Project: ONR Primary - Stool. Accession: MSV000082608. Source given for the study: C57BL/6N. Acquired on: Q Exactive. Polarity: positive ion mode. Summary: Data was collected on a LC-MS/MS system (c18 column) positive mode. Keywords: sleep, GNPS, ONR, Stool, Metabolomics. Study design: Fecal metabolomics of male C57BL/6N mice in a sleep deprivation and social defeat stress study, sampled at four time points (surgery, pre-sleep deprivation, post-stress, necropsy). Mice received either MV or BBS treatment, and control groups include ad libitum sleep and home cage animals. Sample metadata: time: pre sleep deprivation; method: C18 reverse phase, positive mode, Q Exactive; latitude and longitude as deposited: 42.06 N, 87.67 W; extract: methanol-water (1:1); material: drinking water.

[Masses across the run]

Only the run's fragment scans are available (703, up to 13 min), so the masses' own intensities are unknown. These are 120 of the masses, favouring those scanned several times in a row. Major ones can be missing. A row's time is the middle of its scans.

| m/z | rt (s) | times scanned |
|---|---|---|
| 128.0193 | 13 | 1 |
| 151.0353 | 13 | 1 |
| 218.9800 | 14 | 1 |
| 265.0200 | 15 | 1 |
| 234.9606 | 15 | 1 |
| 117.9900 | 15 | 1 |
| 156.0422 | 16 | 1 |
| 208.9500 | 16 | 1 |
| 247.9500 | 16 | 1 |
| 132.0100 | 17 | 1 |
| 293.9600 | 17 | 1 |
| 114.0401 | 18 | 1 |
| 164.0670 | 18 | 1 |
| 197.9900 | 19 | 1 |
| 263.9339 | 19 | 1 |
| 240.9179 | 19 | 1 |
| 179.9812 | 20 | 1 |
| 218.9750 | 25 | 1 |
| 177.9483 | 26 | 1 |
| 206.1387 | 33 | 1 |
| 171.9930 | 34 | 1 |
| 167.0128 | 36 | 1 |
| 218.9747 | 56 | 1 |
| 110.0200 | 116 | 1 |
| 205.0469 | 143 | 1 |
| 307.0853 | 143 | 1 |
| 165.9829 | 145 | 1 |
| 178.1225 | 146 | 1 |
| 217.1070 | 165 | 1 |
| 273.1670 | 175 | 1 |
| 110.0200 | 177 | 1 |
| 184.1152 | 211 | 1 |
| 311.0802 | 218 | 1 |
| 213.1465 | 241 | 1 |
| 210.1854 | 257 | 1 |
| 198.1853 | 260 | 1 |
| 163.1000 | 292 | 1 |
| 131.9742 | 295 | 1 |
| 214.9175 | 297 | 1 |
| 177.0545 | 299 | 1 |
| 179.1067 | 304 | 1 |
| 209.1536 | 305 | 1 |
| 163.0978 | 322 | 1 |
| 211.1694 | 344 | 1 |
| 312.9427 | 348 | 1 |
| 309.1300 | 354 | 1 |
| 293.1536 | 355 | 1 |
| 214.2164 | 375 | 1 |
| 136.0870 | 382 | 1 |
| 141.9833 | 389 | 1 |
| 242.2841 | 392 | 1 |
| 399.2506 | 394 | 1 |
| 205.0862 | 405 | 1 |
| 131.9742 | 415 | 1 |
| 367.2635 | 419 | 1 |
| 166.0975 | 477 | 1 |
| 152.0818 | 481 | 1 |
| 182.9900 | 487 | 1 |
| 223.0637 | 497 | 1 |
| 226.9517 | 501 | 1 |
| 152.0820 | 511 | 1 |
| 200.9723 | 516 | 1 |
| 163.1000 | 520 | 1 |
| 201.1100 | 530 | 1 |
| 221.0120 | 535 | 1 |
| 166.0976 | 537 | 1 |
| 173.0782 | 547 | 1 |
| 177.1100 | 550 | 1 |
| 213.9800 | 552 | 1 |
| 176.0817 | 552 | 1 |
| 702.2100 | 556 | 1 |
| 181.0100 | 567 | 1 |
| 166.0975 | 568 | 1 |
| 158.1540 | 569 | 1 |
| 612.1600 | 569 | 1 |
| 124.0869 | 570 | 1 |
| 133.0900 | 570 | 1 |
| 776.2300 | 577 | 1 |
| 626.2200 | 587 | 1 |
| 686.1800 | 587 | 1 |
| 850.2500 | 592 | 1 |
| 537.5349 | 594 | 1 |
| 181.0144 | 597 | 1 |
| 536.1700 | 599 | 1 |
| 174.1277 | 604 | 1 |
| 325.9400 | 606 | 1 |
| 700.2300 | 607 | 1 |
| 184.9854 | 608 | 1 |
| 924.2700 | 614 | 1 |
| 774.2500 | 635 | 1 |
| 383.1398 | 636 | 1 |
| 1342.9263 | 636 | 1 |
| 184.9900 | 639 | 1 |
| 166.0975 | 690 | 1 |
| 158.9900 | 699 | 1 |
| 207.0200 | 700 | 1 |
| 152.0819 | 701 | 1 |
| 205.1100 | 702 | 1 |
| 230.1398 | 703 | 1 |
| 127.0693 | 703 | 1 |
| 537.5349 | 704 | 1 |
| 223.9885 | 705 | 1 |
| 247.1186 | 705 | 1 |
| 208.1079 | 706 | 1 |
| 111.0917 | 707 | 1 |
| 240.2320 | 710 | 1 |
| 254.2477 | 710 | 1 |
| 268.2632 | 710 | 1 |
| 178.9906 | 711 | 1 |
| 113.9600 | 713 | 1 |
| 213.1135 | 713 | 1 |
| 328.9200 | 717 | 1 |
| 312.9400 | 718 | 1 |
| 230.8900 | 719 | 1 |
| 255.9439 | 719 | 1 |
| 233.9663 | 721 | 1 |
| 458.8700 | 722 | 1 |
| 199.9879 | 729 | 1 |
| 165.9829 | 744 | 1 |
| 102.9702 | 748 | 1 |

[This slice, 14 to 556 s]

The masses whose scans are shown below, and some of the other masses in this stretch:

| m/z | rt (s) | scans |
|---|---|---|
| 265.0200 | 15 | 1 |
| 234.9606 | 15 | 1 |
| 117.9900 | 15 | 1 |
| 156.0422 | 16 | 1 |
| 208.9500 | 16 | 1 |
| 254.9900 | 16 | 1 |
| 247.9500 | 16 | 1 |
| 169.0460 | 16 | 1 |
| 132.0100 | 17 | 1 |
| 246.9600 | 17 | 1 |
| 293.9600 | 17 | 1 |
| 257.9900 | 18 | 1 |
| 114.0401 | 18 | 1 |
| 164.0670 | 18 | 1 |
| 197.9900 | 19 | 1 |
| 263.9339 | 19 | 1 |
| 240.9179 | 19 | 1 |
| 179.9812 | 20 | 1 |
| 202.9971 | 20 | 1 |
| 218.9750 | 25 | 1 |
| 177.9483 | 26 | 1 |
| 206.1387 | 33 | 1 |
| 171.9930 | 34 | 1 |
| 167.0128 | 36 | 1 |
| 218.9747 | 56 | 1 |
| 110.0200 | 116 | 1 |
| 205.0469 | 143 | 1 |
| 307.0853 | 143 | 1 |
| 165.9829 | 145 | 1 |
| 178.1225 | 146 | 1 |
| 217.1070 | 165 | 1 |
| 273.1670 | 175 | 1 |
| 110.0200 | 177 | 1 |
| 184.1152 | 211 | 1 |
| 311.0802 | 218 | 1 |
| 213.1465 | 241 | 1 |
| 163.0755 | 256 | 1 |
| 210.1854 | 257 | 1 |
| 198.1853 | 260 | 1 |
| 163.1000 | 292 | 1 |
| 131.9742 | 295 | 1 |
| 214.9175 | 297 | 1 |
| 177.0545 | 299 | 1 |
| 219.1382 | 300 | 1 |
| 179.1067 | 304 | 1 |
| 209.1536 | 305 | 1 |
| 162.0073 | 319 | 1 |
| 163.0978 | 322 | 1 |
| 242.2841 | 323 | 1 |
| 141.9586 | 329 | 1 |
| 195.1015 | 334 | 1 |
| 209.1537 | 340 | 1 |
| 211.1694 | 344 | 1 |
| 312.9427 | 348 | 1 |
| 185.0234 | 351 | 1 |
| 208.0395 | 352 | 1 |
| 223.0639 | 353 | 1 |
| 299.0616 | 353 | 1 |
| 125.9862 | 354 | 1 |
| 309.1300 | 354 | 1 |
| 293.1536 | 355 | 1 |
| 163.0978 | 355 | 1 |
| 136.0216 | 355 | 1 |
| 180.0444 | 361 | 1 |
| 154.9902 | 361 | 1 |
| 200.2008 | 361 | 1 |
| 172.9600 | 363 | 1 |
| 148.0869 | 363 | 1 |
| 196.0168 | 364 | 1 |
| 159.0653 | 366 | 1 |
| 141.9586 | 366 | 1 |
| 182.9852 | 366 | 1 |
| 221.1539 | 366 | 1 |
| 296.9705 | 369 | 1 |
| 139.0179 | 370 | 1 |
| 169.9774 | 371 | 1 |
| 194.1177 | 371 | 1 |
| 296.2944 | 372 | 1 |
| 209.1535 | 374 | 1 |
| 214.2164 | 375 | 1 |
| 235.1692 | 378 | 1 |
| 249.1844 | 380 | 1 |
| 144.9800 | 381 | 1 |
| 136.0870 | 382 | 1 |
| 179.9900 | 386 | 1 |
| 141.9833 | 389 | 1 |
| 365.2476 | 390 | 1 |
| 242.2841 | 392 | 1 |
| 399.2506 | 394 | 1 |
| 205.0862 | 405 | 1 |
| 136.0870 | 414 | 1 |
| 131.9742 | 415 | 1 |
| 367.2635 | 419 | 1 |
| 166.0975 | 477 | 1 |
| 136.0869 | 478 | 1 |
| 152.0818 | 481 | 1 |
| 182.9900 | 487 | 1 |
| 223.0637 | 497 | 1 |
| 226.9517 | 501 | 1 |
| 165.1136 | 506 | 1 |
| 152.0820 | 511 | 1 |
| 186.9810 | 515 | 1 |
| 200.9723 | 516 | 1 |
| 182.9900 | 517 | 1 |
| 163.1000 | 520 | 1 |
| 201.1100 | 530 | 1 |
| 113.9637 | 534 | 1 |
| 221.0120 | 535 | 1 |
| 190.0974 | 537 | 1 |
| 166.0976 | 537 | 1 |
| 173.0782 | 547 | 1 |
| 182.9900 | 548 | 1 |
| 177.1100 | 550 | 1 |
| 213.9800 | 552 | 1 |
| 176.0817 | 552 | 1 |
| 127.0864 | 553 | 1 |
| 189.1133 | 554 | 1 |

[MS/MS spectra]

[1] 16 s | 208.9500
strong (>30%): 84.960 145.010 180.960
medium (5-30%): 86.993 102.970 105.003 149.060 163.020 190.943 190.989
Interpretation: Reads as inorganic or metal-containing ion. Estimated probability 0.80.

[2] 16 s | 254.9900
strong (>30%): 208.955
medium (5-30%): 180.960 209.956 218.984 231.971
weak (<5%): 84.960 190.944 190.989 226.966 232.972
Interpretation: Reads as inorganic or metal-containing ion. Estimated probability 0.80.

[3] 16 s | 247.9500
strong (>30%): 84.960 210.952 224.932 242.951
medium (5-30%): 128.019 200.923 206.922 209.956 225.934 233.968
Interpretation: Reads as inorganic or metal-containing ion. Estimated probability 0.80.

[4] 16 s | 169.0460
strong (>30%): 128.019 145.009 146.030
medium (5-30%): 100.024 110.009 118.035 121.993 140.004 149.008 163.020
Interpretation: Probably not a sample metabolite as such: magnesium adduct ion, MgC5H9N2O3+. Estimated probability 0.93.

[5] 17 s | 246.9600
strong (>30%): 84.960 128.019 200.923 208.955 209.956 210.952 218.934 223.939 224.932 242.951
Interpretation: Reads as inorganic or metal-containing ion. Estimated probability 0.80.

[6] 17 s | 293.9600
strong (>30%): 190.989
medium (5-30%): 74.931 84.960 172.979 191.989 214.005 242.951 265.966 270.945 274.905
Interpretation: Reads as inorganic or metal-containing ion. Estimated probability 0.80.

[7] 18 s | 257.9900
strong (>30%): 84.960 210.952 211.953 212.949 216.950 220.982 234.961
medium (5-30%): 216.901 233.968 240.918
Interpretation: Reads as inorganic or metal-containing ion. Estimated probability 0.65.

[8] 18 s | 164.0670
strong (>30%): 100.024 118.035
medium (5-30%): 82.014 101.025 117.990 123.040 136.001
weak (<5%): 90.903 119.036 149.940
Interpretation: Probably not a sample metabolite as such: magnesium adduct ion, MgC6H10N3O+. Estimated probability 0.56.

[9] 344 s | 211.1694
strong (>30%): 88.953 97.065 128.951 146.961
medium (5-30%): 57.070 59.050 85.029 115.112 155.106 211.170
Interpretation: Likely formula C13H22O2 ([M+H]+, ion C13H23O2+). Some main peaks are unassigned, so the spectrum may be mixed.

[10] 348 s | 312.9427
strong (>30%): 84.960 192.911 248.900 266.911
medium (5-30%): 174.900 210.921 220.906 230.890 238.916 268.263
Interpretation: Reads as inorganic or metal-containing ion. Estimated probability 0.80.

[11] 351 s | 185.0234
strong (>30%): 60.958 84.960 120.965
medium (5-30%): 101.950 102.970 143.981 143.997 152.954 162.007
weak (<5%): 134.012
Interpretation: Reads as inorganic or metal-containing ion. Estimated probability 0.80.

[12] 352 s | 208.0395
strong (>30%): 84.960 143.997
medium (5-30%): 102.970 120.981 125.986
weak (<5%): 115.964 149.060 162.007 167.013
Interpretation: Probably not a sample metabolite as such: calcium adduct ion, CaC7H10N3O2+. Estimated probability 0.80.

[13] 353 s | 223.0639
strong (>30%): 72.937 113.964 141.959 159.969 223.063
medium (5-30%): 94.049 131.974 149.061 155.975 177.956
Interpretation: Reads as inorganic or metal-containing ion. Estimated probability 0.80.

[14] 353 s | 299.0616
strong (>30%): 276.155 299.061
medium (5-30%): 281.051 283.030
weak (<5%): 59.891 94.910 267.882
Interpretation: Reads as metal adduct ion. This scan alone may not settle the call. Estimated probability 0.73.

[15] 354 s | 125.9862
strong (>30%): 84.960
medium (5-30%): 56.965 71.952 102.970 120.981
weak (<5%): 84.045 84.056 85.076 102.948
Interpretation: Probably not a sample metabolite as such: calcium adduct ion, CaC3H4NO2+. Estimated probability 0.65.

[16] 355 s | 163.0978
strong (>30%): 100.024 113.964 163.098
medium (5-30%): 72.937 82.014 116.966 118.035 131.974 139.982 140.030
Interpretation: Tentative composition C8H11N4+. The call may need more than this one scan. Some main peaks are unassigned, so the spectrum may be mixed.

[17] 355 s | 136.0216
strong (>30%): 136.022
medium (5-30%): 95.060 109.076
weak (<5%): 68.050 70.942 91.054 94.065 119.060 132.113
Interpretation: Unknown.

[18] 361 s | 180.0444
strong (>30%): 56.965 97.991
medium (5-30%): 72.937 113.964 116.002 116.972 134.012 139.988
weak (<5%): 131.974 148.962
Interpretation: Probably not a sample metabolite as such: calcium adduct ion, CaC6H10N3O+. Estimated probability 0.94.

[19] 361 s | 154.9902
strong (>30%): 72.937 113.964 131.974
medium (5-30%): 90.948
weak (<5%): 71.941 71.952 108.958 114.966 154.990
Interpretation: Reads as inorganic or metal-containing ion. Estimated probability 0.80.

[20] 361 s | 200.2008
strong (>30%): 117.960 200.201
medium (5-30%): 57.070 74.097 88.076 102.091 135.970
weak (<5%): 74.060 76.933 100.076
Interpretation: Likely formula C12H25NO ([M+H]+, ion C12H26NO+). Estimated probability 1.00. Likely class: Fatty Acyls.
Peak assignments: 200.201 C12H26NO+ precursor; 102.091 C5H12NO+ (C7H14 lost); 100.076 C5H10NO+; 88.076 C4H10NO+; 74.097 C4H12N+; 74.060 C3H8NO+; 57.070 C4H9+
Ranked candidates for C12H25NO [M+H]+: N,N-diethyloctanamide, CCCCCCCC(=O)N(CC)CC: 0.09; Dodecanamide, CCCCCCCCCCCC(N)=O: 0.07; something else: 0.84

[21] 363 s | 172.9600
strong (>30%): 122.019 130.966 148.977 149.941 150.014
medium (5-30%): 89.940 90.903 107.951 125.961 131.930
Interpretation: Reads as inorganic or metal-containing ion. Estimated probability 0.80.

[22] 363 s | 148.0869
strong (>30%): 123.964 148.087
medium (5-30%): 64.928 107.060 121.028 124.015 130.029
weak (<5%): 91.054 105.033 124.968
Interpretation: Tentative composition C8H10N3+. This scan alone may not settle the call.

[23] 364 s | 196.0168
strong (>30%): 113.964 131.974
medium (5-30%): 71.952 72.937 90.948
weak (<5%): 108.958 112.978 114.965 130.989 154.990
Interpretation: Reads as inorganic or metal-containing ion. Estimated probability 0.80.

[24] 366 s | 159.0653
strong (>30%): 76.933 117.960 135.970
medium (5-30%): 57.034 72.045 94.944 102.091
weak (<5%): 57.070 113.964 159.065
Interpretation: Reads as inorganic or metal-containing ion. This scan alone may not settle the call. Estimated probability 0.78.

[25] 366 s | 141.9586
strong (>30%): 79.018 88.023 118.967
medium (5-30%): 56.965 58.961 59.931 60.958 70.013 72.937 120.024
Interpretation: Reads as inorganic or metal-containing ion. Estimated probability 0.80.

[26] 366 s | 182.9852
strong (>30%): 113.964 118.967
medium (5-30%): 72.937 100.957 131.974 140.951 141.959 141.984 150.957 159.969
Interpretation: Reads as inorganic or metal-containing ion. Estimated probability 0.80.

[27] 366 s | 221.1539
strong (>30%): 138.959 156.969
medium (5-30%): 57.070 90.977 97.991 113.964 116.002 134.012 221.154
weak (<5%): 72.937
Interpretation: Tentative composition C14H21O2+. This scan alone may not settle the call. Some main peaks are unassigned, so the spectrum may be mixed.

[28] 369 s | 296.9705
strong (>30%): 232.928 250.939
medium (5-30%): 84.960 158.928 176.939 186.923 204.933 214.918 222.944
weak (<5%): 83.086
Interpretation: Reads as inorganic or metal-containing ion. Estimated probability 0.80.

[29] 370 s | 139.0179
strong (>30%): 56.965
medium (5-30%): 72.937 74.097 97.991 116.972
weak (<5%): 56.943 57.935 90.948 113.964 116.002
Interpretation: Reads as inorganic or metal-containing ion. Estimated probability 0.80.

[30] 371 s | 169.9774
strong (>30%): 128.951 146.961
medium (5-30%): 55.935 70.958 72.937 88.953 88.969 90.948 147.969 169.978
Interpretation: Reads as inorganic or metal-containing ion. Estimated probability 0.80.

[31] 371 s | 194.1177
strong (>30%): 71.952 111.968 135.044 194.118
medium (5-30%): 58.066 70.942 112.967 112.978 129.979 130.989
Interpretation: Likely formula C11H16NO2 ([M]+, ion C11H16NO2+).

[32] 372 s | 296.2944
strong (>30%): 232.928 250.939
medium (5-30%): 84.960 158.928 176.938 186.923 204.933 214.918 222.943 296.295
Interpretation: Reads as inorganic or metal-containing ion. Estimated probability 0.80.

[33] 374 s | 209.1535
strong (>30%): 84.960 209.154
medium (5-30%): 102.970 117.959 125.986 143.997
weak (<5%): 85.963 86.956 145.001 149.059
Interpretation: The ion is C13H21O2+. This scan alone may not settle the call. Some main peaks are unassigned, so the spectrum may be mixed.

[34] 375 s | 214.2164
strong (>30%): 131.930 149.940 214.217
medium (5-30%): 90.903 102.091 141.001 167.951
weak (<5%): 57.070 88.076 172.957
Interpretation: Reads as inorganic or metal-containing ion. Estimated probability 0.80.

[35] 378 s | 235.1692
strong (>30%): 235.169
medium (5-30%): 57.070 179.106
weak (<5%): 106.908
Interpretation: Tentatively 3,5-Ditert-butyl-4-hydroxybenzaldehyde, CC(C)(C)c1cc(C=O)cc(C(C)(C)C)c1O or a related isomer (C15H22O2, [M+H]+). Estimated probability 0.52.
Peak assignments: 235.169 C15H23O2+ precursor; 179.106 C11H15O2+ (C4H8 lost); 57.070 C4H9+
Ranked candidates for C15H22O2 [M+H]+: 3,5-Ditert-butyl-4-hydroxybenzaldehyde, CC(C)(C)c1cc(C=O)cc(C(C)(C)C)c1O: 0.48; 3,5-Di-tert-butylsalicylaldehyde, CC(C)(C)c1cc(C=O)c(O)c(C(C)(C)C)c1: 0.14; 1-(4-butoxyphenyl)pentan-1-one, CCCCOc1ccc(C(=O)CCCC)cc1: 0.11; something else: 0.27

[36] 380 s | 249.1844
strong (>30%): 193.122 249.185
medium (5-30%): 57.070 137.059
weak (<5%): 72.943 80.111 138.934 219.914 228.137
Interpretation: Likely 3',5'-Bis(tert-butyl)-4'-hydroxyacetophenone, CC(=O)c1cc(C(C)(C)C)c(O)c(C(C)(C)C)c1 (C16H24O2, [M+H]+). Estimated probability 0.75.
Peak assignments: 249.185 C16H25O2+ precursor; 193.122 C12H17O2+ (*c1cc(C(C)=O)cc(C(C)(C)C)c1O); 137.059 C8H9O2+; 57.070 C4H9+ (*C(C)(C)C)
Ranked candidates for C16H24O2 [M+H]+: 3',5'-Bis(tert-butyl)-4'-hydroxyacetophenone, CC(=O)c1cc(C(C)(C)C)c(O)c(C(C)(C)C)c1: 0.75; 1-(3,5-ditert-butyl-2-hydroxyphenyl)ethanone, CC(=O)c1cc(C(C)(C)C)cc(C(C)(C)C)c1O: 0.03; 7-tert-butyl-2,2,8-trimethyl-3,4-dihydrochromen-6-ol, Cc1c2c(cc(O)c1C(C)(C)C)CCC(C)(C)O2: 0.03; something else: 0.19

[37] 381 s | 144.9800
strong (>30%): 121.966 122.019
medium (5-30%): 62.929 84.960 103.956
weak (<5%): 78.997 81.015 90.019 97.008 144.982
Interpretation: Reads as inorganic or metal-containing ion. Estimated probability 0.80.

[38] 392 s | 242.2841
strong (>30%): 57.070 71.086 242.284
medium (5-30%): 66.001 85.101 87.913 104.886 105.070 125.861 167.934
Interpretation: The ion is C16H36N+. Estimated probability 1.00. Likely class: Organonitrogen compounds.
Peak assignments: 242.284 C16H36N+ precursor; 85.101 C6H13+; 71.086 C5H11+; 57.070 C4H9+

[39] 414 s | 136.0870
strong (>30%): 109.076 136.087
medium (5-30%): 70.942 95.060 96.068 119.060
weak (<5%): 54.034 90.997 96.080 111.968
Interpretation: The ion is C7H10N3+. Estimated probability 1.00.
Peak assignments: 136.087 C7H10N3+ precursor; 119.060 C7H7N2+ (NH3 lost); 109.076 C6H9N2+ (HCN lost); 95.060 C5H7N2+ (C2H3N lost)

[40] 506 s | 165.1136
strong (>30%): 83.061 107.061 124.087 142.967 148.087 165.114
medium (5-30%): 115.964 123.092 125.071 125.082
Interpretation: The ion is C8H13N4+. Estimated probability 1.00.
Peak assignments: 165.114 C8H13N4+ precursor; 148.087 C8H10N3+ (NH3 lost); 125.082 C5H9N4+ (C3H4 lost); 124.087 C6H10N3+ (C2H3N lost); 123.092 C7H11N2+ (CH2N2 lost); 107.061 C6H7N2+ (C2H6N2 lost); 83.061 C4H7N2+ (C4H6N2 lost)

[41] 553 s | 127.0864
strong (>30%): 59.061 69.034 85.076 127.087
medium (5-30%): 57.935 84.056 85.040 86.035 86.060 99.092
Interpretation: The ion is C6H11N2O+. Estimated probability 1.00.
Peak assignments: 127.087 C6H11N2O+ precursor; 99.092 C5H11N2+ (CO lost); 86.060 C4H8NO+ (C2H3N lost); 85.076 C4H9N2+ (C2H2O lost); 85.040 C3H5N2O+ (C3H6 lost); 69.034 C4H5O+ (C2H6N2 lost); 59.061 C2H7N2+ (C4H4O lost)

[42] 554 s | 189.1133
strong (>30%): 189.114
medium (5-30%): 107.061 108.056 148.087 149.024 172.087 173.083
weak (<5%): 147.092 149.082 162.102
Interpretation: The ion is C10H13N4+. Estimated probability 0.99.
Peak assignments: 189.114 C10H13N4+ precursor; 173.083 C9H9N4+ (CH4 lost); 172.087 C10H10N3+ (NH3 lost); 162.102 C9H12N3+ (HCN lost); 149.082 C7H9N4+ (C3H4 lost); 148.087 C8H10N3+ (C2H3N lost); 147.092 C9H11N2+ (CH2N2 lost); 108.056 C5H6N3+ (C5H7N lost); 107.061 C6H7N2+ (C4H6N2 lost)

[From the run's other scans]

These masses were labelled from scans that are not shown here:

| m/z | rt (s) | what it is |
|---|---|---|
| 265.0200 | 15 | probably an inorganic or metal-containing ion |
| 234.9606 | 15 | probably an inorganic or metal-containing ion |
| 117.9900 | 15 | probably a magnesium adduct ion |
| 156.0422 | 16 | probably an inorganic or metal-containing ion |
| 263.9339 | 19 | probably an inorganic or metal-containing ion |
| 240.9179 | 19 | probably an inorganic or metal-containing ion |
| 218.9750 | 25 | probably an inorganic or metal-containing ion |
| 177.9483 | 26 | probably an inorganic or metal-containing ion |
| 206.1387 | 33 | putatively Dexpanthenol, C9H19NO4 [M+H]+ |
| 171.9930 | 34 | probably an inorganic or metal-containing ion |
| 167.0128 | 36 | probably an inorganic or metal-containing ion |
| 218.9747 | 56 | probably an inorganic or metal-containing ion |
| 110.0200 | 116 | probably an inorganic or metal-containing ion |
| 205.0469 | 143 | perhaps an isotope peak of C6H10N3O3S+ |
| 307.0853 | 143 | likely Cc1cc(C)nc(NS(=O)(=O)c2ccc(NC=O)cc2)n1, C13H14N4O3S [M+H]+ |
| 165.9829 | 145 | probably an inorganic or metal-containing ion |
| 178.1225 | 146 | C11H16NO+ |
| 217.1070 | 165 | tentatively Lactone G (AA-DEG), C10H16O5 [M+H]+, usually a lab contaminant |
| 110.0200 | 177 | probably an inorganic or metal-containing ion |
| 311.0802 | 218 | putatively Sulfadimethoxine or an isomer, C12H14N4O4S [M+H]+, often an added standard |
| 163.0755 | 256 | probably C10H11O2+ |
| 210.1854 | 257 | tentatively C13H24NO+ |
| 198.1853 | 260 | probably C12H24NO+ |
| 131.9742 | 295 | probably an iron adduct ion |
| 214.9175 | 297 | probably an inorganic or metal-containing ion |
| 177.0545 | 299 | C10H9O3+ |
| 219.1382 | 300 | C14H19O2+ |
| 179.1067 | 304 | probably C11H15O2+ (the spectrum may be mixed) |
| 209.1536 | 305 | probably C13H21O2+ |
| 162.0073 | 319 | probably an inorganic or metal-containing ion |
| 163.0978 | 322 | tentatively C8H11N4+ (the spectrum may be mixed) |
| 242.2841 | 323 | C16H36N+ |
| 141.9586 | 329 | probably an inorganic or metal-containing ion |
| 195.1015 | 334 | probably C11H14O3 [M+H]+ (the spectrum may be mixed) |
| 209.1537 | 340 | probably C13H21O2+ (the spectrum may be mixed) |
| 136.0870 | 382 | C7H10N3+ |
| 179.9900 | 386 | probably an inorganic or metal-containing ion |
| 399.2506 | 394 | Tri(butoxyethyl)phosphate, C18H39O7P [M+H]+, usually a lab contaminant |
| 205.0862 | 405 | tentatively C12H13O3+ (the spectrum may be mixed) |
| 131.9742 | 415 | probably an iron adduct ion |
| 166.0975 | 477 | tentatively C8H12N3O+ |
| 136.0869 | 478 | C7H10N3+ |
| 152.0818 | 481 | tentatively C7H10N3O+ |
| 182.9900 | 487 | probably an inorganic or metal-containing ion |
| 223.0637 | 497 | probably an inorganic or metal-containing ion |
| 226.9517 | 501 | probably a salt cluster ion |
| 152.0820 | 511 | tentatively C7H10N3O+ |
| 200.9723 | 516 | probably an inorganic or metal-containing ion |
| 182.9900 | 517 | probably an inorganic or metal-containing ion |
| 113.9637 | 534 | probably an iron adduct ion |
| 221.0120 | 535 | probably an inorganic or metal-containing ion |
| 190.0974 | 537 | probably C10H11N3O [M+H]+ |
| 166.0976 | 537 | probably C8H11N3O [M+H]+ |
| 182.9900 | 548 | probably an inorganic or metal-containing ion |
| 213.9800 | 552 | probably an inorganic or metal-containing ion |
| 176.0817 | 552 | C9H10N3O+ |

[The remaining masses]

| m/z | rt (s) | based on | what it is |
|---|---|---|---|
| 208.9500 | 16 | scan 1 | probably an inorganic or metal-containing ion |
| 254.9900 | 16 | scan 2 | probably an inorganic or metal-containing ion |
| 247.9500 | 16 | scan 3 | probably an inorganic or metal-containing ion |
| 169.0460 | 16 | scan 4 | probably a magnesium adduct ion |
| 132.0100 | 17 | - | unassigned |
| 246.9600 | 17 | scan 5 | probably an inorganic or metal-containing ion |
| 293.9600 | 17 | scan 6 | probably an inorganic or metal-containing ion |
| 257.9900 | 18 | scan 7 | probably an inorganic or metal-containing ion |
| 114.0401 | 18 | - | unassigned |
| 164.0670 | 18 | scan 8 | probably a magnesium adduct ion |
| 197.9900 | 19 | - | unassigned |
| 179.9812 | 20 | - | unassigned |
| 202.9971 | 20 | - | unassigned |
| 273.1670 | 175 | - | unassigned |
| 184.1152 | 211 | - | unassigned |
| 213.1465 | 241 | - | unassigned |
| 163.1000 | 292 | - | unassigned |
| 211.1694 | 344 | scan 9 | probably C13H22O2 [M+H]+ (the spectrum may be mixed) |
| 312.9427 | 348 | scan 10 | probably an inorganic or metal-containing ion |
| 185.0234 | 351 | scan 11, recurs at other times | probably an inorganic or metal-containing ion (perhaps background, or a peak's tail) |
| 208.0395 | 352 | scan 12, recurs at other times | probably a calcium adduct ion (perhaps background, or a peak's tail) |
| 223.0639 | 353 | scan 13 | probably an inorganic or metal-containing ion |
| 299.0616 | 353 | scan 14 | probably a metal adduct ion |
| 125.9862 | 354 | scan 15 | probably a calcium adduct ion |
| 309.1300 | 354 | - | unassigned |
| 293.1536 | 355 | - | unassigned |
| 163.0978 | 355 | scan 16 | tentatively C8H11N4+ (the spectrum may be mixed) |
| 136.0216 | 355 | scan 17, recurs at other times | unassigned (perhaps background, or a peak's tail) |
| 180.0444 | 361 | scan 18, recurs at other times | probably a calcium adduct ion (perhaps background, or a peak's tail) |
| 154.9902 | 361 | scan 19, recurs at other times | probably an inorganic or metal-containing ion (perhaps background, or a peak's tail) |
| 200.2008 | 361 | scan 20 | probably C12H25NO [M+H]+ |
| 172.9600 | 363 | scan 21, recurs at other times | probably an inorganic or metal-containing ion (perhaps background, or a peak's tail) |
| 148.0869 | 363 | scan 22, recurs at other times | tentatively C8H10N3+ (perhaps background, or a peak's tail) |
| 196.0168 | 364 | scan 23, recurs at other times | probably an inorganic or metal-containing ion (perhaps background, or a peak's tail) |
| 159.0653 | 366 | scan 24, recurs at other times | probably an inorganic or metal-containing ion (perhaps background, or a peak's tail) |
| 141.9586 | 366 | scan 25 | probably an inorganic or metal-containing ion |
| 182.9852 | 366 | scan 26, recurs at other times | probably an inorganic or metal-containing ion (perhaps background, or a peak's tail) |
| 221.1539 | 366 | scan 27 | tentatively C14H21O2+ (the spectrum may be mixed) |
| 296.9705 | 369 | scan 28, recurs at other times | probably an inorganic or metal-containing ion (perhaps background, or a peak's tail) |
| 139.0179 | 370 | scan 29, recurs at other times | probably an inorganic or metal-containing ion (perhaps background, or a peak's tail) |
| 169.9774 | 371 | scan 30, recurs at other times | probably an inorganic or metal-containing ion (perhaps background, or a peak's tail) |
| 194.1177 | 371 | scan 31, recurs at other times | probably C11H16NO2 [M]+ (perhaps background, or a peak's tail) |
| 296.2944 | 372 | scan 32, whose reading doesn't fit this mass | unassigned |
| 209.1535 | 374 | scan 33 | probably C13H21O2+ (the spectrum may be mixed) |
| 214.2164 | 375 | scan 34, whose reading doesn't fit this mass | unassigned |
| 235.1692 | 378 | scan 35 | tentatively 3,5-Ditert-butyl-4-hydroxybenzaldehyde or an isomer, C15H22O2 [M+H]+, usually a lab contaminant |
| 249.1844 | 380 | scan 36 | likely 3',5'-Bis(tert-butyl)-4'-hydroxyacetophenone, C16H24O2 [M+H]+, usually a lab contaminant |
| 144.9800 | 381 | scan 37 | probably an inorganic or metal-containing ion |
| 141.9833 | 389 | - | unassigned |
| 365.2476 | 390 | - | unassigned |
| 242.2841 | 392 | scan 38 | C16H36N+ |
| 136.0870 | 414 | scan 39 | C7H10N3+ |
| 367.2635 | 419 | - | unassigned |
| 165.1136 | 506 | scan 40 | C8H13N4+ |
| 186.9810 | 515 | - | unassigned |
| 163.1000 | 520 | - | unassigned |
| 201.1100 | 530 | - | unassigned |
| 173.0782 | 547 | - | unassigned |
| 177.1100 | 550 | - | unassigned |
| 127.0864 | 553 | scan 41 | C6H11N2O+ |
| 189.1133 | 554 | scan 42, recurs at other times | C10H13N4+ (perhaps background, or a peak's tail) |